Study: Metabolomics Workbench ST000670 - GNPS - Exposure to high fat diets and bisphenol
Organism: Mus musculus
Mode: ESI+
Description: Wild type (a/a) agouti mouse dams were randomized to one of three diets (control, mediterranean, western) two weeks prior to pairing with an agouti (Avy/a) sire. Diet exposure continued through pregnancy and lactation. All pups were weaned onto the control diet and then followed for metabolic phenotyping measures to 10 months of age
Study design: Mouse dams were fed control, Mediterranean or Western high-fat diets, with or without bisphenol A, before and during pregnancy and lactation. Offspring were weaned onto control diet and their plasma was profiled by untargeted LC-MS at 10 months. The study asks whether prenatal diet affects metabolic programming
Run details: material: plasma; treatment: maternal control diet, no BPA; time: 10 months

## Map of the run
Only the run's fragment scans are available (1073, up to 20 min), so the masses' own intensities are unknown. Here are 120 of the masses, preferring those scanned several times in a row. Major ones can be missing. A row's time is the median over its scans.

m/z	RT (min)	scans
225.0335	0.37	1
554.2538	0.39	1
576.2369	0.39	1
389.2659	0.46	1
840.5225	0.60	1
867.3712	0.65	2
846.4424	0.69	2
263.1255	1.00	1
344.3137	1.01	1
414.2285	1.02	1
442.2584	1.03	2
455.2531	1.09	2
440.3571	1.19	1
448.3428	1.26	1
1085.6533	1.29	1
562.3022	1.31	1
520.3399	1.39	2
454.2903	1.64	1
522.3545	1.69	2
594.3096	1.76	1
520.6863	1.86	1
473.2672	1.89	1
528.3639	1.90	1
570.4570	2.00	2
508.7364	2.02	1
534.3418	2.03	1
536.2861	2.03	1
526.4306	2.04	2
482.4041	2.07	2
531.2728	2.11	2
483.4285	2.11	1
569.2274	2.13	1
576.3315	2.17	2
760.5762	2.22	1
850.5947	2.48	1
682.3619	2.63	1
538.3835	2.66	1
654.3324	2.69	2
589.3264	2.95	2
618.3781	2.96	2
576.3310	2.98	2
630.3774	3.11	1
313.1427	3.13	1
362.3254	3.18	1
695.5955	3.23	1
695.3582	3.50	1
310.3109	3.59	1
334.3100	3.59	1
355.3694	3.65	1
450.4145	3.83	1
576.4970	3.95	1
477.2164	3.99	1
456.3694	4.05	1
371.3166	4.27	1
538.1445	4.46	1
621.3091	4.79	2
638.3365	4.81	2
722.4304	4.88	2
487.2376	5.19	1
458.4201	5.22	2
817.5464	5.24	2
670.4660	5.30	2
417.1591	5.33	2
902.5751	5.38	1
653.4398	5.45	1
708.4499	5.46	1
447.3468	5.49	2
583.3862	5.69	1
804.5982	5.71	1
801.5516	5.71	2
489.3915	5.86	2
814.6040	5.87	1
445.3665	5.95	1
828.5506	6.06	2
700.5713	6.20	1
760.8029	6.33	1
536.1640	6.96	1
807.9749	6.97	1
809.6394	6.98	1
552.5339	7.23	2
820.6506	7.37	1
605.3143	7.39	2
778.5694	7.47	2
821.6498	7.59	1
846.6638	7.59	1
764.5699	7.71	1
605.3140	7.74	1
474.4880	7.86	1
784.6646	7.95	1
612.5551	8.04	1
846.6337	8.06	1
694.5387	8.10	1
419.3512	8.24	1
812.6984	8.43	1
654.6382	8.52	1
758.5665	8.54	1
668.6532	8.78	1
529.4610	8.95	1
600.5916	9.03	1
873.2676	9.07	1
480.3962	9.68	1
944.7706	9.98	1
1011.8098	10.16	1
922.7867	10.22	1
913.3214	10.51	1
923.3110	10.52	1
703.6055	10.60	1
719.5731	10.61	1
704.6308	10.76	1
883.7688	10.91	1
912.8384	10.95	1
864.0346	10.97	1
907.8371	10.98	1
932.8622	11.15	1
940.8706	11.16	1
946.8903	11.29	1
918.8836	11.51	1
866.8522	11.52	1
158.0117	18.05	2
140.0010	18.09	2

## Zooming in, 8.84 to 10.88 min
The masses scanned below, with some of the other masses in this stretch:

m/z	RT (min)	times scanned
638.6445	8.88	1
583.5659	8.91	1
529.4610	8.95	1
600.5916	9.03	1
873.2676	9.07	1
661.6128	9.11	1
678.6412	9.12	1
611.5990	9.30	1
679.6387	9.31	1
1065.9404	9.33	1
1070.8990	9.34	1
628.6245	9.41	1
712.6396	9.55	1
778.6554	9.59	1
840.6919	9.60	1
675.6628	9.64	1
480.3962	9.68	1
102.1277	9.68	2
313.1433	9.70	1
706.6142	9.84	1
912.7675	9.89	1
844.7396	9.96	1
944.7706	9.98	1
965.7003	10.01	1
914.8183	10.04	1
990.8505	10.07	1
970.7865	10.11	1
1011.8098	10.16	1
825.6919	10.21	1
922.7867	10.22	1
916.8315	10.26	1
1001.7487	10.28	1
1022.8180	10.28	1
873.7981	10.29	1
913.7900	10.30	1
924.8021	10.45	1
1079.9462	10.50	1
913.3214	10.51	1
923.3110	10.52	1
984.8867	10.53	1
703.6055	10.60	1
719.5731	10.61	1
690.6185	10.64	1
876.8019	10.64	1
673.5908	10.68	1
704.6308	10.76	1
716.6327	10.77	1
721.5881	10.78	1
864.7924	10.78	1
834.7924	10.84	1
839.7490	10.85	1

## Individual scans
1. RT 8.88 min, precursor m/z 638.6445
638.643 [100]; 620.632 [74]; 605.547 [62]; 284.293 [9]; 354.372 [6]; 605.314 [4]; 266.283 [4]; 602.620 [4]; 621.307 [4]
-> Assigned ions: 620.632 C41H82NO2+, 354.372 C23H48NO+, 284.293 C18H38NO+. Ion C41H84NO3+, likely [M+H]+ of C41H83NO3; structure open. (p = 0.92) Likely class: Sphingolipids.

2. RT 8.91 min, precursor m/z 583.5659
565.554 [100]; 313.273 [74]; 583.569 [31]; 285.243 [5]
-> Composition C37H75O4+; not identified further. (p = 1.00)

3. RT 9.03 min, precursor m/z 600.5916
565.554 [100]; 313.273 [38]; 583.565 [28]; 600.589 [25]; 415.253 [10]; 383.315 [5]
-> Fragments: 583.565 C37H75O4+, 565.554 C37H73O3+, 313.273 C19H37O3+. Ion C37H78NO4+, likely [M+NH4]+ of C37H74O4; structure open. (p = 0.99) Likely class: Glycerolipids.

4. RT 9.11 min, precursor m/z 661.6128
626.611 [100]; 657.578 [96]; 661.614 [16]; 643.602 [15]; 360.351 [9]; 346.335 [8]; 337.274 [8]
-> Ion formula probably C43H81O4+. Some main peaks are unassigned, so the spectrum may be mixed.

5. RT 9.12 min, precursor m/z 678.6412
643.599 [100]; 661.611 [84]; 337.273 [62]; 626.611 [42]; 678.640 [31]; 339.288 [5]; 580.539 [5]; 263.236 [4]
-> Fragments: 661.611 C43H81O4+, 643.599 C43H79O3+. Composition C43H84NO4+; not identified further. (p = 0.99) Likely class: Glycerolipids.

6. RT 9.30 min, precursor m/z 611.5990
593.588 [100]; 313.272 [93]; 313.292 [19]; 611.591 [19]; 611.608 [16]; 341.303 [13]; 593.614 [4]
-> Ion formula probably C39H79O4+. (p = 0.82) Likely class: Glycerolipids.

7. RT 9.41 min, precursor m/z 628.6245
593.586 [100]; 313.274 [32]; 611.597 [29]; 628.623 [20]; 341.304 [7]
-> Assigned product ions: 611.597 C39H79O4+, 593.586 C39H77O3+, 313.274 C19H37O3+. Ion C39H82NO4+, likely [M+NH4]+ of C39H78O4; structure open. (p = 0.99)

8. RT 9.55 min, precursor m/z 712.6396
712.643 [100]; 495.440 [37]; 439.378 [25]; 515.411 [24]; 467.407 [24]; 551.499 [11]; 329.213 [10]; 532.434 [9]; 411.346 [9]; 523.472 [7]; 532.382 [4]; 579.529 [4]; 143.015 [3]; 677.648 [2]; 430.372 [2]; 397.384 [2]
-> Ion C43H86NO6+, likely [M+NH4]+ of C43H82O6; structure open. (p = 0.92) Likely class: Glycerolipids.

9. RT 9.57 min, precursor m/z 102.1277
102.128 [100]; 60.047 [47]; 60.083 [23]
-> Ion formula probably C6H16N+.

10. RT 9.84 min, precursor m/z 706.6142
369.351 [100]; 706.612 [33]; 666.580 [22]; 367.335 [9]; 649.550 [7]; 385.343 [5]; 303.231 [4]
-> Composition C47H80NO3+; not identified further. (p = 1.00)

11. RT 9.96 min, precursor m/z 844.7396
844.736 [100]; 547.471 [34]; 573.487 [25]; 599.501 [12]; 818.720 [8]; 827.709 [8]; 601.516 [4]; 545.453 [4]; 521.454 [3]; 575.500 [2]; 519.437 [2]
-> Assigned ions: 827.709 C53H95O6+, 818.720 C51H96NO6+, 601.516 C39H69O4+, 599.501 C39H67O4+, 573.487 C37H65O4+, 547.471 C35H63O4+. Composition C53H98NO6+; not identified further. (p = 1.00)

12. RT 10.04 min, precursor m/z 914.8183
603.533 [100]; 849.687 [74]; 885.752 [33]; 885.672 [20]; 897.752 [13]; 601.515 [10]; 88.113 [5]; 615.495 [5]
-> Assigned ions: 615.495 C39H67O5+, 603.533 C39H71O4+. Lipid: TG 55:4 (C58H104O6, [M+NH4]+).

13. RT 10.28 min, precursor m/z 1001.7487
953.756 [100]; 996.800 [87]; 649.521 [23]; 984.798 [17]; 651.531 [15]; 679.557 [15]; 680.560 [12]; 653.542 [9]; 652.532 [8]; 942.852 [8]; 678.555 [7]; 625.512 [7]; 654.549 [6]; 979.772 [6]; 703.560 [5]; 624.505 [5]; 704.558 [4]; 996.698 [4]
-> Ion formula probably C65H102NaO6+. Another ion of the same compound would help confirm this.

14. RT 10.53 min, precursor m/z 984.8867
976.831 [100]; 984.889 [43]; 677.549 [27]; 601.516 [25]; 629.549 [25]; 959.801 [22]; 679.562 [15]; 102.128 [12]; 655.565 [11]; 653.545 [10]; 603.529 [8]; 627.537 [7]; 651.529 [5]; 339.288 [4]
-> Ion formula probably C63H118NO6+. Some main peaks are unassigned, so the spectrum may be mixed.

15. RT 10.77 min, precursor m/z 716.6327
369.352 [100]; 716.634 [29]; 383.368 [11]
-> Peaks explained: 383.368 C28H47+, 369.352 C27H45+. Level 3: CE 22:5 | C49H78O2 | [M+NH4]+. Double-bond position and branching are not determined.

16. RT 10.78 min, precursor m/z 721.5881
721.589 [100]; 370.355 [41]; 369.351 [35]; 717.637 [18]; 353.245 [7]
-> Comes out with scan 15, and the two masses fit one molecule, C49H78O2, as [M+NH4]+ there and [M+Na]+ here. Probably CE 22:5, C49H78O2, as [M+Na]+. (p = 0.76)

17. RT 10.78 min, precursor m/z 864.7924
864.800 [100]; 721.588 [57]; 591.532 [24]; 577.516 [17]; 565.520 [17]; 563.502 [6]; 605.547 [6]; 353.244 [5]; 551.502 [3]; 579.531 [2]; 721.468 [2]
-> Ion formula probably C54H104NO6+. The selected precursor is its M+2 isotope peak. (p = 0.60)

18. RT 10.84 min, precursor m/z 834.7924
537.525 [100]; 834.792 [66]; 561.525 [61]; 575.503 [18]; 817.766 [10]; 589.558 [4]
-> Ion C53H104NO5+, likely [M+NH4]+ of C53H100O5; structure open. (p = 0.99) Likely class: Glycerolipids.

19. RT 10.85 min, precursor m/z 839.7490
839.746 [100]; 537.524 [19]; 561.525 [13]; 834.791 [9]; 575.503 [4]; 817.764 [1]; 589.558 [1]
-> Elutes with scan 18, and together they fit one molecule, C53H100O5, as [M+NH4]+ there and [M+Na]+ here. The ion is then C53H100NaO5+.

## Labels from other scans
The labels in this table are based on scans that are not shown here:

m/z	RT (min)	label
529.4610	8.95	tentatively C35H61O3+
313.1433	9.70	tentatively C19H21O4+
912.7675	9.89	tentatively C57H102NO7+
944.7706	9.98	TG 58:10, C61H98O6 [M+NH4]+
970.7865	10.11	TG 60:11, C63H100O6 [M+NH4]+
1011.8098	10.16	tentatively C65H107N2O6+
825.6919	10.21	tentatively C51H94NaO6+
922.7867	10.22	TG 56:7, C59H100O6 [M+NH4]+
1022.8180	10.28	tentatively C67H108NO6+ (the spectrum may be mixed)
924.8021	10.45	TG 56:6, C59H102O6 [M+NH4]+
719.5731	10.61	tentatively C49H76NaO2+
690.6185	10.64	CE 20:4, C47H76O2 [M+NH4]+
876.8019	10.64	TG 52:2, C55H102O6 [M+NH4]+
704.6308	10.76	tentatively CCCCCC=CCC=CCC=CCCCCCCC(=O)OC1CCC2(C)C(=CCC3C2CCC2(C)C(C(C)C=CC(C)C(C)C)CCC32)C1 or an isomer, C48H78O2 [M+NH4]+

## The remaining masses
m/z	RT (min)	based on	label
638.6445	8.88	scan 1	probably C41H83NO3 [M+H]+
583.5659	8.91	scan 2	C37H75O4+
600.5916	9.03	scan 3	probably C37H74O4 [M+NH4]+
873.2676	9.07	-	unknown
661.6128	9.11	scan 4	tentatively C43H81O4+ (the spectrum may be mixed)
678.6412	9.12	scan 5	C43H84NO4+
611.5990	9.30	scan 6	tentatively C39H79O4+
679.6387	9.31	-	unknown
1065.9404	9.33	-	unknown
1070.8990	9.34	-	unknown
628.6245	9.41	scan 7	probably C39H78O4 [M+NH4]+
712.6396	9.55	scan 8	probably C43H82O6 [M+NH4]+
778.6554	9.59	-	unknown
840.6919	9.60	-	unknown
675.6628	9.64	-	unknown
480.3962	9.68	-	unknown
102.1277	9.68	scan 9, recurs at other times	tentatively C6H16N+ (perhaps background, or a peak's tail)
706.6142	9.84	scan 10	C47H80NO3+
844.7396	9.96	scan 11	C53H98NO6+
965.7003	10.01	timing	probably [M+K]+ of the molecule that gives 944.7706 (TG 58:10)
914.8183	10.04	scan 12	TG 55:4, C58H104O6 [M+NH4]+
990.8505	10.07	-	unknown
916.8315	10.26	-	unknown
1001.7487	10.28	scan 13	tentatively C65H102NaO6+
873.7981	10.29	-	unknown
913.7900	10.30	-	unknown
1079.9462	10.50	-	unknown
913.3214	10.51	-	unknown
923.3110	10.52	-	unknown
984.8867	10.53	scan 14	tentatively C63H118NO6+ (the spectrum may be mixed)
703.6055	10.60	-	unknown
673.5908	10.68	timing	probably [M+H]+ of the molecule that gives 690.6185 (CE 20:4)
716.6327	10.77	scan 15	CE 22:5, C49H78O2 [M+NH4]+
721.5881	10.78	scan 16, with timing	probably [M+Na]+ of the molecule that gives 716.6327 (CE 22:5)
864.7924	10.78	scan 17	perhaps an isotope peak of C54H104NO6+
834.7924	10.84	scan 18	probably C53H100O5 [M+NH4]+
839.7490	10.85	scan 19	tentatively C53H100NaO5+

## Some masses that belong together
- At 9.98 min, 2 masses probably come from one molecule, TG 58:10 (C61H98O6): 944.7706 [M+NH4]+ and 965.7003 [M+K]+.
- At 10.64 min, 2 masses probably come from one molecule, CE 20:4 (C47H76O2): 690.6185 [M+NH4]+ and 673.5908 [M+H]+.
- At 10.77 min, 2 masses probably come from one molecule, CE 22:5 (C49H78O2): 716.6327 [M+NH4]+ and 721.5881 [M+Na]+.